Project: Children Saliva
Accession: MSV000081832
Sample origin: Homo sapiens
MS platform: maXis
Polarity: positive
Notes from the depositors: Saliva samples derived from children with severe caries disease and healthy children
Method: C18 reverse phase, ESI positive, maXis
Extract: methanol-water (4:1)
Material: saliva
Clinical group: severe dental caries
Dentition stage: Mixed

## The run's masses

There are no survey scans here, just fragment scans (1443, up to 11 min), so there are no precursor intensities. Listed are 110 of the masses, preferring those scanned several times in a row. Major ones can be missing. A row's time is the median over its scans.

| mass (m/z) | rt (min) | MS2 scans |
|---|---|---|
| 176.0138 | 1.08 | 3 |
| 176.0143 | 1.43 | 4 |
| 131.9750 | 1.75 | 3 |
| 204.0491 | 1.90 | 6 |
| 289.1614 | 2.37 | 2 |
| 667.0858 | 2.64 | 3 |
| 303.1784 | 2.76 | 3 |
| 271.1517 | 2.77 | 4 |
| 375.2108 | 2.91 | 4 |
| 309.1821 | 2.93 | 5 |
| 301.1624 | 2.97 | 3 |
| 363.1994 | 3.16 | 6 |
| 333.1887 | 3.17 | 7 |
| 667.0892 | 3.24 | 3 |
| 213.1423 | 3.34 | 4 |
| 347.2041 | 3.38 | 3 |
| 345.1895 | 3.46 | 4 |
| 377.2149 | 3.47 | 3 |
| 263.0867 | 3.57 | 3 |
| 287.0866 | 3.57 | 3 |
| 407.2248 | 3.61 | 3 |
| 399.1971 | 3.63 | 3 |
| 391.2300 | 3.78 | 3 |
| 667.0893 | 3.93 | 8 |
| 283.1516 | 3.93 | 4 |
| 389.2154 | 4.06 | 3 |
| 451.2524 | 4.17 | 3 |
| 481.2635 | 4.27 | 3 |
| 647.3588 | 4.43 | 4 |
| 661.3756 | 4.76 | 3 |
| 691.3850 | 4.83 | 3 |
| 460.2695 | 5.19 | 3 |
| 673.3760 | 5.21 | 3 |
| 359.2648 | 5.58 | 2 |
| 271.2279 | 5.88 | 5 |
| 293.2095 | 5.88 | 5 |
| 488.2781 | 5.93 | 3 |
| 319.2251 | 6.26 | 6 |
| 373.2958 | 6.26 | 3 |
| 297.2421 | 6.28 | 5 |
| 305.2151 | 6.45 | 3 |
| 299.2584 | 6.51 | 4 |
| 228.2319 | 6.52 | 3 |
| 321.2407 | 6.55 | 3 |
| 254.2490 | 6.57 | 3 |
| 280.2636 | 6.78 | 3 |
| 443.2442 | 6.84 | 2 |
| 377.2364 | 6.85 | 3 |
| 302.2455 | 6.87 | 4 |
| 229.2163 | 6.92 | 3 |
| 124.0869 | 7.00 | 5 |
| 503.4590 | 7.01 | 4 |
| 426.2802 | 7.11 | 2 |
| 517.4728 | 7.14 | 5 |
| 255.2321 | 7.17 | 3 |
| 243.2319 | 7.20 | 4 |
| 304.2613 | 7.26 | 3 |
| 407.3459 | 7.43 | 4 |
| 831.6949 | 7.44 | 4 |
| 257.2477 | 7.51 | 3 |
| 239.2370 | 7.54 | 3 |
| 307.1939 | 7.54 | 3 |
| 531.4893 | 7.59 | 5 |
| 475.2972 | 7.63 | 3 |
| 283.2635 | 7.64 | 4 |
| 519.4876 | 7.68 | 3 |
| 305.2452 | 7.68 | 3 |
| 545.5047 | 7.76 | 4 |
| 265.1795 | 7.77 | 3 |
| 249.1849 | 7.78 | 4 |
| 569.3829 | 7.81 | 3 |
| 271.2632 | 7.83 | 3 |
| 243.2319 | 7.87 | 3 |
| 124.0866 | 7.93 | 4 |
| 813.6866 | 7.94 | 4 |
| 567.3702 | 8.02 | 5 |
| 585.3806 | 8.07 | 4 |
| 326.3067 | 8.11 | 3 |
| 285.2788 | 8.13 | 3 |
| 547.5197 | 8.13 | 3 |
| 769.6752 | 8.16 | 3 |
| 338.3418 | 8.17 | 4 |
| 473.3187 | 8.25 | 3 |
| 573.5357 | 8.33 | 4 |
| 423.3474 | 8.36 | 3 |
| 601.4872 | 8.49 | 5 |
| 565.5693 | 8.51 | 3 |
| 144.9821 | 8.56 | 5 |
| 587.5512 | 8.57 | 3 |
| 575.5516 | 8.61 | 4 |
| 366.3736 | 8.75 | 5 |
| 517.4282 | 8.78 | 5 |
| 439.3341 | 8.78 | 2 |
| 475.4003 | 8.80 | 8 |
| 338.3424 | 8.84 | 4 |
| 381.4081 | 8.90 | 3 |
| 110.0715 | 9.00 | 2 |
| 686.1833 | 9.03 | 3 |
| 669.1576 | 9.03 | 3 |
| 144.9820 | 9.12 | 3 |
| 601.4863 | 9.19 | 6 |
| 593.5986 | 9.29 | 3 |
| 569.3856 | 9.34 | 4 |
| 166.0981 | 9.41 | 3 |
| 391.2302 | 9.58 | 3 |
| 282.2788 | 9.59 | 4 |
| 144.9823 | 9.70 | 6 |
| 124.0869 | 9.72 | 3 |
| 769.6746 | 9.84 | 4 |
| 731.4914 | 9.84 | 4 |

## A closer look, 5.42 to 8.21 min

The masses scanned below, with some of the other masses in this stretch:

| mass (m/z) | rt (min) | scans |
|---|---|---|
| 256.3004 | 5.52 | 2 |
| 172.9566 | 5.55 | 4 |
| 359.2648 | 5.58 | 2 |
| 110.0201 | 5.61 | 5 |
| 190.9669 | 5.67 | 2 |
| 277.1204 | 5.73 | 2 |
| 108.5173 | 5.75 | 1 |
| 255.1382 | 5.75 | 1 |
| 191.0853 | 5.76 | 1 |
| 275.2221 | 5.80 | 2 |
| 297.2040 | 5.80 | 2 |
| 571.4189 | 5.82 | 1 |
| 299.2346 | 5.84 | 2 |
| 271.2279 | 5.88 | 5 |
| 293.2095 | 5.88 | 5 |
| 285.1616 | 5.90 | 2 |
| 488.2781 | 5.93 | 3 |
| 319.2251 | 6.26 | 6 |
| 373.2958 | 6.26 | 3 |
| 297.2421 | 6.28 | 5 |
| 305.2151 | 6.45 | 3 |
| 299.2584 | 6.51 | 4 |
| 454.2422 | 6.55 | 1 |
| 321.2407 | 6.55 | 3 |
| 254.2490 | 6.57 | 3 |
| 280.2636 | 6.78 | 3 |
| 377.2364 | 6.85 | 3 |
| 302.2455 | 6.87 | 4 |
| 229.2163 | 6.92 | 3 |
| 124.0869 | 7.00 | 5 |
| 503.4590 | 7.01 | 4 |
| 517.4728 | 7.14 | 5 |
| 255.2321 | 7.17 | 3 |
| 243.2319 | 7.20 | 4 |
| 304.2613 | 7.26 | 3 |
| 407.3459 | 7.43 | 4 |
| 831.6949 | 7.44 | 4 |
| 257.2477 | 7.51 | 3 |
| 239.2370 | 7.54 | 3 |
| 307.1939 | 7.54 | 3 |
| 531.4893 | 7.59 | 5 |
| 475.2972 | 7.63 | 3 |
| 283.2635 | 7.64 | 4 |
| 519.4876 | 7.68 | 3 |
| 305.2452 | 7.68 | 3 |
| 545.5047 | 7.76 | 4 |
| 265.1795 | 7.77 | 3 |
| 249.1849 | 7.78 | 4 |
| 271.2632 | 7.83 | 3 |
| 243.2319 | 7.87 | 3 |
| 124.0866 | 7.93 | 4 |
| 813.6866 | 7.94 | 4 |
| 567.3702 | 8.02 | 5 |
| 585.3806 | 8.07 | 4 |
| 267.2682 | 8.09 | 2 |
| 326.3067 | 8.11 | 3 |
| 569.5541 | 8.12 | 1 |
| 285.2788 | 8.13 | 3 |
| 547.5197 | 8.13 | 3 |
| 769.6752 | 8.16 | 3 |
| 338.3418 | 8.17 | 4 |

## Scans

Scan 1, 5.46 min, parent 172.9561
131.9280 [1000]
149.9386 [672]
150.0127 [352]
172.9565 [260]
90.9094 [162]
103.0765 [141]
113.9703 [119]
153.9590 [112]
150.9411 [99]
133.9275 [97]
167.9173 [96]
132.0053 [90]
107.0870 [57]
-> Likely inorganic or metal-containing ion.

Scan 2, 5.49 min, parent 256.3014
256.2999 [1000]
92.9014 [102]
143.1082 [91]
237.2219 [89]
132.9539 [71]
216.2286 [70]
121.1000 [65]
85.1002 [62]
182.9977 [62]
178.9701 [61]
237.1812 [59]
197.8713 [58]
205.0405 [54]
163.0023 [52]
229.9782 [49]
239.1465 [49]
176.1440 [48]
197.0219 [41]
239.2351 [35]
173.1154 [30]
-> Ion formula probably C17H38N+. This scan alone may not settle the call.

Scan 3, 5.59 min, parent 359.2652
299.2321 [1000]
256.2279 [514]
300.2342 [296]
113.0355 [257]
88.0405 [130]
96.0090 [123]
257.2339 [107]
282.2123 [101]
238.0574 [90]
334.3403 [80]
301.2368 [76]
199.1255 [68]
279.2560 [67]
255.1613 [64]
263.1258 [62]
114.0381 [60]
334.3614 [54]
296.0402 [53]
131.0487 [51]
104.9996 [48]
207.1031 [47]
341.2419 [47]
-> Low-mass fragments fit 96.0090 C4H2NO2+. Tentative formulas, best first: C17H35N4O4+ 0.17.

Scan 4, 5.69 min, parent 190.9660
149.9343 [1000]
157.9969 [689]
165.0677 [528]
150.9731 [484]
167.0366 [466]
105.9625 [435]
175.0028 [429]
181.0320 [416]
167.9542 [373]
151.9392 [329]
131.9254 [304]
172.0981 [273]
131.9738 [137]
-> Likely inorganic or metal-containing ion. This scan alone may not settle the call.

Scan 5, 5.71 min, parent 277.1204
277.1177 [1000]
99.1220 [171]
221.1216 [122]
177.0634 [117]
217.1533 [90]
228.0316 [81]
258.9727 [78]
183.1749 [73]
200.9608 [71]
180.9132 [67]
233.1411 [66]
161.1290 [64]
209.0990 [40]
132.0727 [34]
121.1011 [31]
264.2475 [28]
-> Ion formula probably C17H18NaO2+. Another ion of the same compound would help confirm this.

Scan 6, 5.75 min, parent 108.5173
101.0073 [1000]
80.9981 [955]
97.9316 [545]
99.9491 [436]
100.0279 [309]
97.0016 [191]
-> Likely inorganic or metal-containing ion. This scan alone may not settle the call.

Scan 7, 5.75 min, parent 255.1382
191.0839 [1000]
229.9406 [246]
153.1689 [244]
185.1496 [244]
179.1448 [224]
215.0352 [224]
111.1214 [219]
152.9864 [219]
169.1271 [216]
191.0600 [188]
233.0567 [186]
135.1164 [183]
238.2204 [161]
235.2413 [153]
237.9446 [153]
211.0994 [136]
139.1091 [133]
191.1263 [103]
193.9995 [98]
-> Ion formula probably C17H19O2+. This scan alone may not settle the call. Some main peaks are unassigned, so the spectrum may be mixed.

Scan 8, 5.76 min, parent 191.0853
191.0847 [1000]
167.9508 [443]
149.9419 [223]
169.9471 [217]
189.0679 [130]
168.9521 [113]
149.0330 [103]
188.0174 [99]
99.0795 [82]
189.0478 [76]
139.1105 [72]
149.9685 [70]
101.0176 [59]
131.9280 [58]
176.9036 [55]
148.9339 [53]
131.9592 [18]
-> Ion formula probably C15H11+. This scan alone may not settle the call. Some main peaks are unassigned, so the spectrum may be mixed.

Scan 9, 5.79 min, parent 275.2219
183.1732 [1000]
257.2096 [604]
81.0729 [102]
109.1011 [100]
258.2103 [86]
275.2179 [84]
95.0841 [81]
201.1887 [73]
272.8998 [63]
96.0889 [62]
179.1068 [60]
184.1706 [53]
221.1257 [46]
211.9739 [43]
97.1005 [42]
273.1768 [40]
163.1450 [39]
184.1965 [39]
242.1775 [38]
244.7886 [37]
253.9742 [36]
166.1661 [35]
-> [M+H]+ of MG 12:0, C15H30O4. This scan alone may not settle the call.
Fragment ions:
  97.1005: C7H13+
  109.1011: C8H13+
  183.1732: C12H23O+ (C3H8O3 lost)
  257.2096: C15H29O3+ (H2O lost)

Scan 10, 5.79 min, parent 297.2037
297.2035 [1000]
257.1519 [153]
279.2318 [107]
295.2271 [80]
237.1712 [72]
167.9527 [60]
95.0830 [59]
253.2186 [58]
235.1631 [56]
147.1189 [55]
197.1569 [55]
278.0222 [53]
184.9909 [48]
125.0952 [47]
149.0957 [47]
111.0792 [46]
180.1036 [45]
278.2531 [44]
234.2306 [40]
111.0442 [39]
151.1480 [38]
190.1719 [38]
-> Appears at about the same time as scan 9, and the two masses fit one molecule, C15H30O4, as [M+H]+ there and [M+Na]+ here. So this ion is probably C15H30NaO4+.

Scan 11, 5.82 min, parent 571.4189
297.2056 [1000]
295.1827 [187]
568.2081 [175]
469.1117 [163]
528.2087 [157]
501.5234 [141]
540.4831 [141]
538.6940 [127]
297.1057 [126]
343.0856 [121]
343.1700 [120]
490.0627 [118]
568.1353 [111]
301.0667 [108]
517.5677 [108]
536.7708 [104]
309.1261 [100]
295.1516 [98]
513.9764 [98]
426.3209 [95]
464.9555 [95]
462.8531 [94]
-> Comes out with scan 9, and the two masses fit one molecule, C15H30O4, as [M+H]+ there and [2M+Na]+ here. So this ion is probably C30H60NaO8+.

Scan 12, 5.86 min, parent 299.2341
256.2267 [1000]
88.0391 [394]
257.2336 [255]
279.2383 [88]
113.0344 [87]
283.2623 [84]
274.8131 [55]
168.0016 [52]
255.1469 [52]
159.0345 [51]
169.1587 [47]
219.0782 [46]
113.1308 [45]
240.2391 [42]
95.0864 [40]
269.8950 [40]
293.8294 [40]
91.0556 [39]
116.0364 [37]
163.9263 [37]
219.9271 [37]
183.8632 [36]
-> Neutral losses: HNCO to 256.2267. Low-mass fragments fit 113.0344 C4H5N2O2+, 88.0391 C3H6NO2+. Tentative formulas, best first: C16H31N2O3+ 0.39.

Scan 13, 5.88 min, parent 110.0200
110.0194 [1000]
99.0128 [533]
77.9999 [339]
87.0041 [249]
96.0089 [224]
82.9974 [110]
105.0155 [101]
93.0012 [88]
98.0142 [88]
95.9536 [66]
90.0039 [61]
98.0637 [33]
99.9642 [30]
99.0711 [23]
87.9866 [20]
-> Likely inorganic or metal-containing ion. This scan alone may not settle the call.

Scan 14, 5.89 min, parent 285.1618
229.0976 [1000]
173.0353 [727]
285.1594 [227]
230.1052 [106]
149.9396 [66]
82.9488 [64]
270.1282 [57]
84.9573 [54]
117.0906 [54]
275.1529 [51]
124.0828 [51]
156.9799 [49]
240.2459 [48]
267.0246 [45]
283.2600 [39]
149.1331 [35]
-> Ion formula probably C15H26O3P+. This scan alone may not settle the call.
Fragment ions:
  173.0353: C7H10O3P+
  229.0976: C11H18O3P+ (C4H8 lost)
  285.1594: C15H26O3P+ (precursor)

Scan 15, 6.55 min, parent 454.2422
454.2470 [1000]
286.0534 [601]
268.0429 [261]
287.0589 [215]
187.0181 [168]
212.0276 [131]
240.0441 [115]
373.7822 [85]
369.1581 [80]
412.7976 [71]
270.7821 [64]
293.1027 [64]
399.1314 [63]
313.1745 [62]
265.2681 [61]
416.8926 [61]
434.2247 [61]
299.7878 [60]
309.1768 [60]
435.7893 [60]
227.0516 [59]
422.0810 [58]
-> Tentative formulas, best first: C27H36NO3S+ 0.19.

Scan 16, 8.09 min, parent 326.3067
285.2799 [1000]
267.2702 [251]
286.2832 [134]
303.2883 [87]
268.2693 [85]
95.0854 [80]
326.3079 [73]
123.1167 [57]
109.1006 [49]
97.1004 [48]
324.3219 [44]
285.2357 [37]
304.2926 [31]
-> Ion formula C20H40NO2+; adduct and structure open. This scan alone may not settle the call.
Fragment ions:
  95.0854: C7H11+
  97.1004: C7H13+
  109.1006: C8H13+
  123.1167: C9H15+
  285.2799: C18H37O2+ (C2H3N lost)
  326.3079: C20H40NO2+ (precursor)

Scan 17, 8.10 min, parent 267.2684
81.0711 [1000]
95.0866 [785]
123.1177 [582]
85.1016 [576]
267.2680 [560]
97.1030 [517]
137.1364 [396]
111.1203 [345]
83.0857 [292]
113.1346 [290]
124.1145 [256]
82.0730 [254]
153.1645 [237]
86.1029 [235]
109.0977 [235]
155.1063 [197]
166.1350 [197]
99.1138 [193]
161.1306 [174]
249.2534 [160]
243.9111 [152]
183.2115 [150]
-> Ion formula C18H35O+; adduct and structure open. This scan alone may not settle the call.

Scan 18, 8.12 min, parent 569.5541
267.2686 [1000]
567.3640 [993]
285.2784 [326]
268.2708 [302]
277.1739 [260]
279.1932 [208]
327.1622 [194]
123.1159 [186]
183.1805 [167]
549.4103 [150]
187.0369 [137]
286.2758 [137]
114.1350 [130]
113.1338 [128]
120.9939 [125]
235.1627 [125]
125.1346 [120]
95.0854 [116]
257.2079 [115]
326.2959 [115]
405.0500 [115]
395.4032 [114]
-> Ion formula C36H73O4+; adduct and structure open. This scan alone may not settle the call. Some main peaks are unassigned, so the spectrum may be mixed.

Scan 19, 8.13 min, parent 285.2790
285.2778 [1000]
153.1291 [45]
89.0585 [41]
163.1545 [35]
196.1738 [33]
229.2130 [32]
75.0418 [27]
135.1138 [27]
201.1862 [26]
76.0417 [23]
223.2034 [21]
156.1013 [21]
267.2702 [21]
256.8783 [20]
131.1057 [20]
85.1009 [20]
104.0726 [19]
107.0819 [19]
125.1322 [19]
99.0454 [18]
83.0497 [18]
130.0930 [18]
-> Ion formula C18H37O2+; adduct and structure open. This scan alone may not settle the call.

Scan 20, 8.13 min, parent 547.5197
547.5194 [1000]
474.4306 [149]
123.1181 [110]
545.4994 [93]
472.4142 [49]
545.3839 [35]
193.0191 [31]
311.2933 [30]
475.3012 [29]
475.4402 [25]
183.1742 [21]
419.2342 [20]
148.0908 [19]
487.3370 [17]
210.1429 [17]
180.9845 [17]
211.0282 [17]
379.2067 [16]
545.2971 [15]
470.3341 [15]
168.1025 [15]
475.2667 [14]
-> Ion formula probably C35H67N2O2+. This scan alone may not settle the call.

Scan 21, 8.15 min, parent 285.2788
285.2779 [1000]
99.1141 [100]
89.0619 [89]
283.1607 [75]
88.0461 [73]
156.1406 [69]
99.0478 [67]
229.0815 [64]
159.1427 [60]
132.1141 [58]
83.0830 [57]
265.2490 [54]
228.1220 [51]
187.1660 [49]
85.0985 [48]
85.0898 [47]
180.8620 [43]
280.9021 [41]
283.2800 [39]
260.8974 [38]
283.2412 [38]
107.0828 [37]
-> Ion formula probably C18H37O2+.

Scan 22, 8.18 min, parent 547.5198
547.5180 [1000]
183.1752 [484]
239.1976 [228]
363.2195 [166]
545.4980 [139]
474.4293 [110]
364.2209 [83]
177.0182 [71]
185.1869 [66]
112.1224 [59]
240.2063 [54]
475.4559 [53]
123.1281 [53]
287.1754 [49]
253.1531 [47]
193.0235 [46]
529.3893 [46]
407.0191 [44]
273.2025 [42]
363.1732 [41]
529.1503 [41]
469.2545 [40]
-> Ion formula probably C35H67N2O2+. This scan alone may not settle the call.

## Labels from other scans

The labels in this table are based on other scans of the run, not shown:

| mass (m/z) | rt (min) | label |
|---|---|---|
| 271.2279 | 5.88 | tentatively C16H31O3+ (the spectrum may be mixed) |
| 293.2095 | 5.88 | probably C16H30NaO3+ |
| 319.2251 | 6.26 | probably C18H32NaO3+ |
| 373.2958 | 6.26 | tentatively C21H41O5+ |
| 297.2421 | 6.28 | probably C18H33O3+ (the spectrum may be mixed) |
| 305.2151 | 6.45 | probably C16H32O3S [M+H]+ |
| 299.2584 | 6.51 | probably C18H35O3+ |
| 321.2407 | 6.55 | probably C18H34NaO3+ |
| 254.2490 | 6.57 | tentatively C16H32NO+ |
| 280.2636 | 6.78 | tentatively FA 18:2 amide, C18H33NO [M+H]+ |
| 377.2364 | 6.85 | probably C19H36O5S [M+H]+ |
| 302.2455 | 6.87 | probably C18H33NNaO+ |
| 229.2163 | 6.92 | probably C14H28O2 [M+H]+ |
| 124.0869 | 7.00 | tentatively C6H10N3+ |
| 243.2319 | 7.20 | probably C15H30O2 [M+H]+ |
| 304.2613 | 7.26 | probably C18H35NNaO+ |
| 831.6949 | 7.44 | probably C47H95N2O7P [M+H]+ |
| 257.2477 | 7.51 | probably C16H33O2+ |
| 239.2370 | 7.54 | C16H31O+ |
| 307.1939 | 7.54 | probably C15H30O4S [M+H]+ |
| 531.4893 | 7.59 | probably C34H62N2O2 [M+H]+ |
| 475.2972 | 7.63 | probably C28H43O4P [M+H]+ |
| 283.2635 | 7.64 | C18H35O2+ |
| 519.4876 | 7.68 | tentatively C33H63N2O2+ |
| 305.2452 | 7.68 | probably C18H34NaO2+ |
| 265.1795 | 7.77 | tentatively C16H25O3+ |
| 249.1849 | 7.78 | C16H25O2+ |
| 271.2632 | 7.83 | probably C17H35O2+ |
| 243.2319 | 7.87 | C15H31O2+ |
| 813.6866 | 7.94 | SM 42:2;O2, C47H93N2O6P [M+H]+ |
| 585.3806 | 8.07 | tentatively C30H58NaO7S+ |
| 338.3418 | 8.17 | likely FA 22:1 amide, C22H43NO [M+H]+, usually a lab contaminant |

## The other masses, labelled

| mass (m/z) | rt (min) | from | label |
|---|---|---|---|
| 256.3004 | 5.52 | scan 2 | tentatively C17H38N+ |
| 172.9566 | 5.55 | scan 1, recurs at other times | probably an inorganic or metal-containing ion (perhaps background, or a peak's tail) |
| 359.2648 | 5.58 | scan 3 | unknown |
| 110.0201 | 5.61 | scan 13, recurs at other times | probably an inorganic or metal-containing ion (perhaps background, or a peak's tail) |
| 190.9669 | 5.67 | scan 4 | probably an inorganic or metal-containing ion |
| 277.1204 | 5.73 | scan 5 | tentatively C17H18NaO2+ |
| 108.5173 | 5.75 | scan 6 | probably an inorganic or metal-containing ion |
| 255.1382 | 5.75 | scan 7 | tentatively C17H19O2+ (the spectrum may be mixed) |
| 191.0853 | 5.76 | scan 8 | tentatively C15H11+ (the spectrum may be mixed) |
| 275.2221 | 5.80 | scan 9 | likely MG 12:0, C15H30O4 [M+H]+ |
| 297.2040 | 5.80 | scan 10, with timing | probably [M+Na]+ of the molecule that gives 275.2221 (likely MG 12:0) |
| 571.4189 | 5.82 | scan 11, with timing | probably [2M+Na]+ of the molecule that gives 275.2221 (likely MG 12:0) |
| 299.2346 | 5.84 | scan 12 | unknown |
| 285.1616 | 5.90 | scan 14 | tentatively C15H26O3P+ |
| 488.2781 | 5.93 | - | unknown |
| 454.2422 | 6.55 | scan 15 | unknown |
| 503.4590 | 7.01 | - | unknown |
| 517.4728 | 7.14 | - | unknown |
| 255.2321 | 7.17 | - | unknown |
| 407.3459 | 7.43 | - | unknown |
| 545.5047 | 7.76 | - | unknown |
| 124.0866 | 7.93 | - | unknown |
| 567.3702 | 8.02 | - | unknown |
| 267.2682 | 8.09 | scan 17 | probably C18H35O+ |
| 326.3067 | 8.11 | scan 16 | probably C20H40NO2+ |
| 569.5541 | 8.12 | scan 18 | probably C36H73O4+ (the spectrum may be mixed) |
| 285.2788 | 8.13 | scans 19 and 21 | probably C18H37O2+ |
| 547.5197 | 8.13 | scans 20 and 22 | tentatively C35H67N2O2+ |
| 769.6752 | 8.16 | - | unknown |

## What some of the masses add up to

- At 5.80 min, 3 masses probably come from one molecule, likely MG 12:0 (C15H30O4): 275.2221 [M+H]+, 297.2040 [M+Na]+ and 571.4189 [2M+Na]+.